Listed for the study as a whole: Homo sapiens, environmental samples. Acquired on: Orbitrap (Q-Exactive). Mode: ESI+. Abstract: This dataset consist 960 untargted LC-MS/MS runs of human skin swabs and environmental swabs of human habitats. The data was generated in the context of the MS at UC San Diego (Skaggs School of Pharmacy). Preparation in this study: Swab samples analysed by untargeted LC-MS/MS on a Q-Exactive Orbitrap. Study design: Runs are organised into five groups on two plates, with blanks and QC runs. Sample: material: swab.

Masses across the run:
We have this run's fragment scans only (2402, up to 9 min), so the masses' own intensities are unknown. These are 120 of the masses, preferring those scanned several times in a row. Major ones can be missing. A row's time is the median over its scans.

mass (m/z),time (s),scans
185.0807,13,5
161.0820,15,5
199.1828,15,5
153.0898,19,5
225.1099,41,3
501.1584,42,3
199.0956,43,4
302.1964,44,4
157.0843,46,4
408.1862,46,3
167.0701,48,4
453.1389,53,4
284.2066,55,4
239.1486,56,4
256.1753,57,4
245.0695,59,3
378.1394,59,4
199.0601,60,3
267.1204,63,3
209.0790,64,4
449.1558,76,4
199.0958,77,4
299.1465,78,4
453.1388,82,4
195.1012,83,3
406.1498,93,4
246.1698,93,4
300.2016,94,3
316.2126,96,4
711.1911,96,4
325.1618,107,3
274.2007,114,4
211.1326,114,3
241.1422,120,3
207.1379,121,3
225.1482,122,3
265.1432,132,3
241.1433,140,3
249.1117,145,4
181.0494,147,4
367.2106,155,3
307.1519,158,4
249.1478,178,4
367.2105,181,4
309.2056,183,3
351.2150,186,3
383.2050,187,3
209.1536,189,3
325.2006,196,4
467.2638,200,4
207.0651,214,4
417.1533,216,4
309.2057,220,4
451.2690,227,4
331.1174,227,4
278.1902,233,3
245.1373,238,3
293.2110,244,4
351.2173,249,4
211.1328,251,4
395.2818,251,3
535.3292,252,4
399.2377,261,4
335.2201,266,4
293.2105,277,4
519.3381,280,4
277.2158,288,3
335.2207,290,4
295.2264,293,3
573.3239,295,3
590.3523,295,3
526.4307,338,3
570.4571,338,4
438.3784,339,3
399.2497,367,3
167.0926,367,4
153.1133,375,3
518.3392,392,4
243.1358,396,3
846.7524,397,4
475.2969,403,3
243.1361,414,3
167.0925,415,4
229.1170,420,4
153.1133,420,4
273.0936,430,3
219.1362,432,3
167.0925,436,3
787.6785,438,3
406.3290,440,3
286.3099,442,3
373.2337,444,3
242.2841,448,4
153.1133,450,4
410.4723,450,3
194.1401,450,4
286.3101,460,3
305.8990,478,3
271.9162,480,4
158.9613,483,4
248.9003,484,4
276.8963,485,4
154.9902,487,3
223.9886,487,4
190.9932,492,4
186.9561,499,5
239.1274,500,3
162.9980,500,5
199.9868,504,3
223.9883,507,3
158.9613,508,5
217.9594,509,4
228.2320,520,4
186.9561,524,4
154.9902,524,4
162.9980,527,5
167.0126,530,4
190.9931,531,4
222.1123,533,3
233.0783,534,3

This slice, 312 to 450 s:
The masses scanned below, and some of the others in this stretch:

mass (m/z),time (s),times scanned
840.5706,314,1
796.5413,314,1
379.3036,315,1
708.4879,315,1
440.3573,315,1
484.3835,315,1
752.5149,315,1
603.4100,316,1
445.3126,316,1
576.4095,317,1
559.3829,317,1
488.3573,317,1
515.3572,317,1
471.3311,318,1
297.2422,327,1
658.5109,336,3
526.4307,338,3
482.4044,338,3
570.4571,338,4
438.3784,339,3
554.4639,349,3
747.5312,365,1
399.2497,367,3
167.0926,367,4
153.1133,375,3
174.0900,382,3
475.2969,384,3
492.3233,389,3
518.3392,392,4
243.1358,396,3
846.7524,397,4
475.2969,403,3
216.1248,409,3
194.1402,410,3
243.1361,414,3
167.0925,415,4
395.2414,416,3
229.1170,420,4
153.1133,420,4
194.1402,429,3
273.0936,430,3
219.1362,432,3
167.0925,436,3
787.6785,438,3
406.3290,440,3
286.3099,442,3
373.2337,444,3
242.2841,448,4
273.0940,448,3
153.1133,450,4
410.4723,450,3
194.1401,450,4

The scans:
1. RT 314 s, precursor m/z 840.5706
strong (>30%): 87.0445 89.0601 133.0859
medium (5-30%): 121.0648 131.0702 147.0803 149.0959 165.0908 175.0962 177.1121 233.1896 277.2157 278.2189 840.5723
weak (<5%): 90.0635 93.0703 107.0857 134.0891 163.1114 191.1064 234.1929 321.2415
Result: C42H82NO15+; most likely C42H78O15 as [M+NH4]+. No structure assigned. Confidence 0.73.
Annotated peaks:
840.5723 C42H82NO15+ precursor
321.2415 C20H33O3+
277.2157 C18H29O2+
233.1896 C16H25O+
191.1064 C12H15O2+
177.1121 C8H17O4+
175.0962 C8H15O4+
165.0908 C10H13O2+
163.1114 C11H15O+
147.0803 C10H11O+
131.0702 C6H11O3+
121.0648 C8H9O+
107.0857 C8H11+
93.0703 C7H9+
89.0601 C4H9O2+
87.0445 C4H7O2+

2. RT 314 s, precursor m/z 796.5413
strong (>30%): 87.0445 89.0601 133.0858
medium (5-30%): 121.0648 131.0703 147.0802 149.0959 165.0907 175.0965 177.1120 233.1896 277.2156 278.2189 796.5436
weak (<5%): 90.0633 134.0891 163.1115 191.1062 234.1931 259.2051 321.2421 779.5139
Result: C40H78NO14+; most likely C40H74O14 as [M+NH4]+. No structure assigned. Confidence 0.96. Likely class: Benzene and substituted derivatives.
Ranked candidates for C40H74O14 [M+NH4]+:
Triton X-100.13, CC(C)(C)CC(C)(C)c1ccc(OCCOCCOCCOCCOCCOCCOCCOCCOCCOCCOCCOCCOCCO)cc1, p=0.48
CCCCCCCCc1ccc(OCCOCCOCCOCCOCCOCCOCCOCCOCCOCCOCCOCCOCCO)cc1, p=0.15
something else, p=0.37
Annotated peaks:
796.5436 C40H78NO14+ precursor
321.2421 C20H33O3+
277.2156 C18H29O2+
233.1896 C16H25O+
177.1120 C8H17O4+
175.0965 C8H15O4+
165.0907 C10H13O2+
147.0802 C10H11O+
131.0703 C6H11O3+
121.0648 C8H9O+
89.0601 C4H9O2+
87.0445 C4H7O2+

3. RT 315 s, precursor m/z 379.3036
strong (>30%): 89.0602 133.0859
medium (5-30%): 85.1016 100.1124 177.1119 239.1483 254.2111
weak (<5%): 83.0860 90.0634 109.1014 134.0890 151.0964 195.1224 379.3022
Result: [M+H]+ of C20H42O6; a weak lead is 2-[2-[2-[2-(2-decoxyethoxy)ethoxy]ethoxy]ethoxy]ethanol, CCCCCCCCCCOCCOCCOCCOCCOCCO or something close to it. Confidence 0.63. Likely class: Organooxygen compounds.
Annotated peaks:
379.3022 C20H43O6+ precursor
239.1483 C10H23O6+
177.1119 C8H17O4+
109.1014 C8H13+
89.0602 C4H9O2+
85.1016 C6H13+
83.0860 C6H11+

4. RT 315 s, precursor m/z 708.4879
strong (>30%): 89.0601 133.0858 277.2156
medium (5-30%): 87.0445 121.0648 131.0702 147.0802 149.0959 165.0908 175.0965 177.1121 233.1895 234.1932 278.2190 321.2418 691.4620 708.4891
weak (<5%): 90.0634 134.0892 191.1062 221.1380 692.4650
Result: Tentatively Octoxynol-11, CC(C)(C)CC(C)(C)c1ccc(OCCOCCOCCOCCOCCOCCOCCOCCOCCOCCOCCO)cc1 (C36H66O12, [M+NH4]+). Confidence 0.63. Likely class: Benzene and substituted derivatives.
Ranked candidates for C36H66O12 [M+NH4]+:
Octoxynol-11, CC(C)(C)CC(C)(C)c1ccc(OCCOCCOCCOCCOCCOCCOCCOCCOCCOCCOCCO)cc1, p=0.63
CCCCCCCCc1ccc(OCCOCCOCCOCCOCCOCCOCCOCCOCCOCCOCCO)cc1, p=0.03
something else, p=0.34
Annotated peaks:
708.4891 C36H70NO12+ precursor
691.4620 C36H67O12+
321.2418 C20H33O3+
277.2156 C18H29O2+
233.1895 C16H25O+
221.1380 C10H21O5+
177.1121 C8H17O4+
175.0965 C8H15O4+
165.0908 C10H13O2+
147.0802 C10H11O+
131.0702 C6H11O3+
121.0648 C8H9O+
89.0601 C4H9O2+
87.0445 C4H7O2+

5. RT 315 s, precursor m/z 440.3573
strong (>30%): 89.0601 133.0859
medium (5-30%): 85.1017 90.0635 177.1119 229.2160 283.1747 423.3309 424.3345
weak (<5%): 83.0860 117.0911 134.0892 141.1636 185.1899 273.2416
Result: [M+NH4]+ of C22H46O7; a weak lead is CCCCCCCCCCOCCOCCOCCOCCOCCOCCO or something close to it. Confidence 0.51. Likely class: Organooxygen compounds.
Ranked candidates for C22H46O7 [M+NH4]+:
CCCCCCCCCCOCCOCCOCCOCCOCCOCCO, p=0.40
CC(C)CCCCCCCOCCOCCOCCOCCOCCOCCO, p=0.06
something else, p=0.54
Annotated peaks:
423.3309 C22H47O7+
283.1747 C12H27O7+
229.2160 C14H29O2+
177.1119 C8H17O4+
89.0601 C4H9O2+
85.1017 C6H13+

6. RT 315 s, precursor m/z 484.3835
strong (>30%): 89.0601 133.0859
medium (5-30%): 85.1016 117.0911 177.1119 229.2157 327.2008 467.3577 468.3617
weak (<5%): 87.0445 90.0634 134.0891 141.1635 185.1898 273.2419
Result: [M+NH4]+ of C24H50O8; a weak lead is CCCCCCCCCCOCCOCCOCCOCCOCCOCCOCCO or something close to it. Confidence 0.51. Likely class: Organooxygen compounds.
Annotated peaks:
467.3577 C24H51O8+
327.2008 C14H31O8+
229.2157 C14H29O2+
177.1119 C8H17O4+
117.0911 C6H13O2+
89.0601 C4H9O2+
85.1016 C6H13+

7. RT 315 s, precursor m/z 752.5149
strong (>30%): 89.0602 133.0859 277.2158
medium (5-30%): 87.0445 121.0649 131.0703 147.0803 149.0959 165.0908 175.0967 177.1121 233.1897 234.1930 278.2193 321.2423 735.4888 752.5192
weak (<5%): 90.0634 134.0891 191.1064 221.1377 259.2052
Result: Tentatively CC(C)(C)CC(C)(C)c1ccc(OCCOCCOCCOCCOCCOCCOCCOCCOCCOCCOCCOCCO)cc1 (C38H70O13, [M+NH4]+). Confidence 0.59. Likely class: Benzene and substituted derivatives.
Ranked candidates for C38H70O13 [M+NH4]+:
CC(C)(C)CC(C)(C)c1ccc(OCCOCCOCCOCCOCCOCCOCCOCCOCCOCCOCCOCCO)cc1, p=0.59
CCCCCCCCc1ccc(OCCOCCOCCOCCOCCOCCOCCOCCOCCOCCOCCOCCO)cc1, p=0.08
something else, p=0.33
Annotated peaks:
752.5192 C38H74NO13+ precursor
735.4888 C38H71O13+
321.2423 C20H33O3+
277.2158 C18H29O2+
233.1897 C16H25O+
177.1121 C8H17O4+
175.0967 C8H15O4+
165.0908 C10H13O2+
147.0803 C10H11O+
131.0703 C6H11O3+
121.0649 C8H9O+
89.0602 C4H9O2+
87.0445 C4H7O2+

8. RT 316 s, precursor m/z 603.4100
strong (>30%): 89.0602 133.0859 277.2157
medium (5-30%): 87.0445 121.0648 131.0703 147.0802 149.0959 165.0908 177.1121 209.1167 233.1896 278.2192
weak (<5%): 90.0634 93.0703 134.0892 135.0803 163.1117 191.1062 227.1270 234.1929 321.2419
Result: Tentatively Igepal CA, CC(C)(C)CC(C)(C)c1ccc(OCCOCCOCCOCCOCCOCCOCCOCCOCCO)cc1 (C32H58O10, [M+H]+). Confidence 0.56. Likely class: Benzene and substituted derivatives.
Ranked candidates for C32H58O10 [M+H]+:
Igepal CA, CC(C)(C)CC(C)(C)c1ccc(OCCOCCOCCOCCOCCOCCOCCOCCOCCO)cc1, p=0.56
something else, p=0.44
Annotated peaks:
277.2157 C18H29O2+
233.1896 C16H25O+
209.1167 C12H17O3+
177.1121 C8H17O4+
165.0908 C10H13O2+
147.0802 C10H11O+
131.0703 C6H11O3+
121.0648 C8H9O+
89.0602 C4H9O2+
87.0445 C4H7O2+

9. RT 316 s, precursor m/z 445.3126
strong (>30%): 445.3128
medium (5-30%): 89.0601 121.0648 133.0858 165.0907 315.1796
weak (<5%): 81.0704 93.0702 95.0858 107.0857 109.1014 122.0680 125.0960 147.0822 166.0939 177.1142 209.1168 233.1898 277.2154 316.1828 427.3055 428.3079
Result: Comes out with scan 5, and the two masses fit one molecule, C22H46O7, as [M+NH4]+ there and [M+Na]+ here. So this ion is probably C22H46NaO7+.
Annotated peaks:
445.3128 C22H46NaO7+ precursor
233.1898 C16H25O+
209.1168 C12H17O3+
165.0907 C10H13O2+
121.0648 C8H9O+
109.1014 C8H13+
107.0857 C8H11+
95.0858 C7H11+
93.0702 C7H9+
89.0601 C4H9O2+
81.0704 C6H9+

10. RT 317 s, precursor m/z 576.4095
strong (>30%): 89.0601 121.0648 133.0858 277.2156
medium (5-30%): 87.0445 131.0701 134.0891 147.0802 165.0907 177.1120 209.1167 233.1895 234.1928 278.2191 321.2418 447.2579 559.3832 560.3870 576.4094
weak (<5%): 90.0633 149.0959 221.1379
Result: Tentatively Anapoe-X-114, CC(C)(C)CC(C)(C)c1ccc(OCCOCCOCCOCCOCCOCCOCCOCCO)cc1 (C30H54O9, [M+NH4]+). Confidence 0.53.
Ranked candidates for C30H54O9 [M+NH4]+:
Anapoe-X-114, CC(C)(C)CC(C)(C)c1ccc(OCCOCCOCCOCCOCCOCCOCCOCCO)cc1, p=0.53
CCCCCCCCc1ccc(OCCOCCOCCOCCOCCOCCOCCOCCO)cc1, p=0.11
something else, p=0.36
Annotated peaks:
576.4094 C30H58NO9+ precursor
559.3832 C30H55O9+
447.2579 C22H39O9+
277.2156 C18H29O2+
233.1895 C16H25O+
221.1379 C10H21O5+
209.1167 C12H17O3+
177.1120 C8H17O4+
165.0907 C10H13O2+
147.0802 C10H11O+
131.0701 C6H11O3+
121.0648 C8H9O+
89.0601 C4H9O2+
87.0445 C4H7O2+

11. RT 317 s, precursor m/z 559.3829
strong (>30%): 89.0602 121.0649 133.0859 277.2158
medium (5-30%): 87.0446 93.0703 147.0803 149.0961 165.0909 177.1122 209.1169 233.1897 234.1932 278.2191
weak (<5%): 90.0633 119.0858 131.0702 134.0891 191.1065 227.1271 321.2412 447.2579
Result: Appears at about the same time as scan 10, and the two masses fit one molecule, C30H54O9, as [M+NH4]+ there and [M+H]+ here. Tentatively Anapoe-X-114, CC(C)(C)CC(C)(C)c1ccc(OCCOCCOCCOCCOCCOCCOCCOCCO)cc1 (C30H54O9, [M+H]+). Confidence 0.67. Likely class: Benzene and substituted derivatives.
Ranked candidates for C30H54O9 [M+H]+:
Anapoe-X-114, CC(C)(C)CC(C)(C)c1ccc(OCCOCCOCCOCCOCCOCCOCCOCCO)cc1, p=0.67
something else, p=0.33
Annotated peaks:
277.2158 C18H29O2+
233.1897 C16H25O+
209.1169 C12H17O3+
177.1122 C8H17O4+
165.0909 C10H13O2+
147.0803 C10H11O+
131.0702 C6H11O3+
121.0649 C8H9O+
93.0703 C7H9+
89.0602 C4H9O2+
87.0446 C4H7O2+

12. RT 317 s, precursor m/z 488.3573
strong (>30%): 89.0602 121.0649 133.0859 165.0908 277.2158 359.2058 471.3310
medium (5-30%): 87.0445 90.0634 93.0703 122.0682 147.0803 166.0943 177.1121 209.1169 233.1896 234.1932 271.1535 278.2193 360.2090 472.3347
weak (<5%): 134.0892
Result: Tentatively CC(C)(C)CC(C)(C)c1ccc(OCCOCCOCCOCCOCCOCCO)cc1 (C26H46O7, [M+NH4]+). Confidence 0.62. Likely class: Benzene and substituted derivatives.
Ranked candidates for C26H46O7 [M+NH4]+:
CC(C)(C)CC(C)(C)c1ccc(OCCOCCOCCOCCOCCOCCO)cc1, p=0.62
something else, p=0.38
Annotated peaks:
471.3310 C26H47O7+
359.2058 C18H31O7+
271.1535 C14H23O5+
233.1896 C16H25O+
209.1169 C12H17O3+
165.0908 C10H13O2+
147.0803 C10H11O+
121.0649 C8H9O+
93.0703 C7H9+
87.0445 C4H7O2+

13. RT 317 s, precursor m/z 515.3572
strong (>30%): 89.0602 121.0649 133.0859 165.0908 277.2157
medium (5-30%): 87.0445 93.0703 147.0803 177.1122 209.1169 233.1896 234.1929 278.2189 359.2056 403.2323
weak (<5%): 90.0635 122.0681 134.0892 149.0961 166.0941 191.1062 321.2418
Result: [M+H]+ of C28H50O8, probably CC(C)(C)CC(C)(C)c1ccc(OCCOCCOCCOCCOCCOCCOCCO)cc1. Confidence 0.71. Likely class: Benzene and substituted derivatives.
Ranked candidates for C28H50O8 [M+H]+:
CC(C)(C)CC(C)(C)c1ccc(OCCOCCOCCOCCOCCOCCOCCO)cc1, p=0.71
something else, p=0.29
Annotated peaks:
403.2323 C20H35O8+
359.2056 C18H31O7+
321.2418 C20H33O3+
277.2157 C18H29O2+
233.1896 C16H25O+
209.1169 C12H17O3+
165.0908 C10H13O2+
147.0803 C10H11O+
121.0649 C8H9O+
93.0703 C7H9+
87.0445 C4H7O2+

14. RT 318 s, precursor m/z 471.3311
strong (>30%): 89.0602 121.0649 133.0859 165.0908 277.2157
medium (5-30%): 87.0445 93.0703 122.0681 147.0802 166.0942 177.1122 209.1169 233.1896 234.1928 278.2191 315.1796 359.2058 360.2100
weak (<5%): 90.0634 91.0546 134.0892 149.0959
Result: Elutes with scan 12, and the two masses fit one molecule, C26H46O7, as [M+NH4]+ there and [M+H]+ here. [M+H]+ of C26H46O7, probably CC(C)(C)CC(C)(C)c1ccc(OCCOCCOCCOCCOCCOCCO)cc1. Confidence 0.71. Likely class: Benzene and substituted derivatives.
Ranked candidates for C26H46O7 [M+H]+:
CC(C)(C)CC(C)(C)c1ccc(OCCOCCOCCOCCOCCOCCO)cc1, p=0.71
something else, p=0.29
Annotated peaks:
359.2058 C18H31O7+
315.1796 C16H27O6+
277.2157 C18H29O2+
233.1896 C16H25O+
209.1169 C12H17O3+
165.0908 C10H13O2+
147.0802 C10H11O+
121.0649 C8H9O+
93.0703 C7H9+
87.0445 C4H7O2+

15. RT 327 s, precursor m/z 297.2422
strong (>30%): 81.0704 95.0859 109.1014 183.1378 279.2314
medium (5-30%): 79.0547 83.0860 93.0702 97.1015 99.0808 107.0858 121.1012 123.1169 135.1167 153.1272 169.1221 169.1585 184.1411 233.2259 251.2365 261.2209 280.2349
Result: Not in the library, but it fragments like 8-hydroxy-8-(3-octyloxiran-2-yl)octanoic acid (CCCCCCCCC1OC1C(O)CCCCCCC(=O)O) offset by -18.0106 = -H2O. 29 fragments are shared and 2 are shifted. That gives C18H33O3+. Treat the relationship as a lead only.
Annotated peaks:
279.2314 C18H31O2+
261.2209 C18H29O+
251.2365 C17H31O+
233.2259 C17H29+
169.1585 C11H21O+
135.1167 C10H15+
123.1169 C9H15+
109.1014 C8H13+
107.0858 C8H11+
97.1015 C7H13+
95.0859 C7H11+
93.0702 C7H9+
83.0860 C6H11+
81.0704 C6H9+
79.0547 C6H7+

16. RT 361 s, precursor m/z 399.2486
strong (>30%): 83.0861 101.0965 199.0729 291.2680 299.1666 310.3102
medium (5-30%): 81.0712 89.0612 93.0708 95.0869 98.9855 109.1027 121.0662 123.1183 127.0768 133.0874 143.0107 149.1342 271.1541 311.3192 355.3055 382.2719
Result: Best ion formula, uncertain: C18H40O7P+. A better scan would help confirm this.

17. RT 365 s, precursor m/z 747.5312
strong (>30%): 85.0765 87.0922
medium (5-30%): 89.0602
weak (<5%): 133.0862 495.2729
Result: Fragments with one fitting formula: 89.0602 C4H9O2+, 87.0922 C4H11N2+, 85.0765 C4H9N2+. Candidate ion formulas, none certain: C46H71N2O6+ 0.11.

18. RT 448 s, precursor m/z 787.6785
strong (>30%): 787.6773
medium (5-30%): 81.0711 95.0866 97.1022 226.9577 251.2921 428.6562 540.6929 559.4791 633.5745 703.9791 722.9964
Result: Best ion formula, uncertain: C48H92NaO6+.

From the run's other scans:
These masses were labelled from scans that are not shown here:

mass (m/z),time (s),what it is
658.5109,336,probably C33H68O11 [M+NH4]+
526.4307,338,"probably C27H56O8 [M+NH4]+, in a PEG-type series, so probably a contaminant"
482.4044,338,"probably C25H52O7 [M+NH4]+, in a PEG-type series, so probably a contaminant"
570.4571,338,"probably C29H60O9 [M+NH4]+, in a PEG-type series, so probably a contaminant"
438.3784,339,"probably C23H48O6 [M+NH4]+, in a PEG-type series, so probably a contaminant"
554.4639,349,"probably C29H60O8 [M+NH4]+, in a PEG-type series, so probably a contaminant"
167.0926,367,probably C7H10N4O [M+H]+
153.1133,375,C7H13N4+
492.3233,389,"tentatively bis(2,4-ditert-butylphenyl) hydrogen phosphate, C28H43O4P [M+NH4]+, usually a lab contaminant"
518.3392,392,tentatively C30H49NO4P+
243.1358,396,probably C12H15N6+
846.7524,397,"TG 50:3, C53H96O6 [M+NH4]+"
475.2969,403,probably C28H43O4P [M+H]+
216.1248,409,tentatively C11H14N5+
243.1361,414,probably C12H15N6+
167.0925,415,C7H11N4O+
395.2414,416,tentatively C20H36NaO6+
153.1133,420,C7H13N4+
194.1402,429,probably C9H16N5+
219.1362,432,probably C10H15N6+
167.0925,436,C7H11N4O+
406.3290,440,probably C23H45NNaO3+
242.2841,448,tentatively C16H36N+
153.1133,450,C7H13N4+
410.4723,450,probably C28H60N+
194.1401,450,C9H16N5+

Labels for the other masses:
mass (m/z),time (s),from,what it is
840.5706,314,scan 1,"probably C42H78O15 [M+NH4]+, in a PEG-type series, so probably a contaminant"
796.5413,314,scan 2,"probably C40H74O14 [M+NH4]+, in a PEG-type series, so probably a contaminant"
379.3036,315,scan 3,"tentatively 2-[2-[2-[2-(2-decoxyethoxy)ethoxy]ethoxy]ethoxy]ethanol or an isomer, C20H42O6 [M+H]+, usually a lab contaminant"
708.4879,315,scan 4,"tentatively Octoxynol-11, C36H66O12 [M+NH4]+, usually a lab contaminant"
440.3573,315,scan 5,"tentatively CCCCCCCCCCOCCOCCOCCOCCOCCOCCO or an isomer, C22H46O7 [M+NH4]+, usually a lab contaminant"
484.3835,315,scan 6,"tentatively CCCCCCCCCCOCCOCCOCCOCCOCCOCCOCCO or an isomer, C24H50O8 [M+NH4]+, usually a lab contaminant"
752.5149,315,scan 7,"tentatively CC(C)(C)CC(C)(C)c1ccc(OCCOCCOCCOCCOCCOCCOCCOCCOCCOCCOCCOCCO)cc1, C38H70O13 [M+NH4]+, usually a lab contaminant"
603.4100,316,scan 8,"tentatively Igepal CA, C32H58O10 [M+H]+, usually a lab contaminant"
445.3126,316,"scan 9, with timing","probably [M+Na]+ of the molecule that gives 440.3573 (tentatively CCCCCCCCCCOCCOCCOCCOCCOCCOCCO or an isomer), usually a lab contaminant"
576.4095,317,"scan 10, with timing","probably [M+NH4]+ of the molecule that gives 559.3829 (tentatively Anapoe-X-114), usually a lab contaminant"
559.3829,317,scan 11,"tentatively Anapoe-X-114, C30H54O9 [M+H]+, usually a lab contaminant"
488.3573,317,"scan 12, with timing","probably [M+NH4]+ of the molecule that gives 471.3311 (C26H46O7), usually a lab contaminant"
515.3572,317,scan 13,"likely CC(C)(C)CC(C)(C)c1ccc(OCCOCCOCCOCCOCCOCCOCCO)cc1, C28H50O8 [M+H]+, usually a lab contaminant"
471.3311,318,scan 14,"likely CC(C)(C)CC(C)(C)c1ccc(OCCOCCOCCOCCOCCOCCO)cc1, C26H46O7 [M+H]+, usually a lab contaminant"
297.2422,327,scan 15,C18H33O3+
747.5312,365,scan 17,unlabelled
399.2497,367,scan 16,tentatively C18H40O7P+
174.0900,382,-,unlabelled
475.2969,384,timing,"probably [M+H]+ of the molecule that gives 492.3233 (C28H43O4P), usually a lab contaminant"
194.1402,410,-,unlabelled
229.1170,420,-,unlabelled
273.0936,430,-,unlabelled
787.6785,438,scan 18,tentatively C48H92NaO6+
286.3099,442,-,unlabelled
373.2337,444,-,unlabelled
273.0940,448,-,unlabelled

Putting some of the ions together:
- At 315 s, 2 masses probably come from one molecule, tentatively CCCCCCCCCCOCCOCCOCCOCCOCCOCCO or an isomer (C22H46O7), usually a lab contaminant: 440.3573 [M+NH4]+ and 445.3126 [M+Na]+.
- At 317 s, 2 masses probably come from one molecule, tentatively Anapoe-X-114 (C30H54O9), usually a lab contaminant: 559.3829 [M+H]+ and 576.4095 [M+NH4]+.
- At 318 s, 2 masses probably come from one molecule, likely CC(C)(C)CC(C)(C)c1ccc(OCCOCCOCCOCCOCCOCCO)cc1 (C26H46O7), usually a lab contaminant: 471.3311 [M+H]+ and 488.3573 [M+NH4]+.
- At 389 s, 2 masses probably come from one molecule, tentatively bis(2,4-ditert-butylphenyl) hydrogen phosphate (C28H43O4P), usually a lab contaminant: 492.3233 [M+NH4]+ and 475.2969 [M+H]+.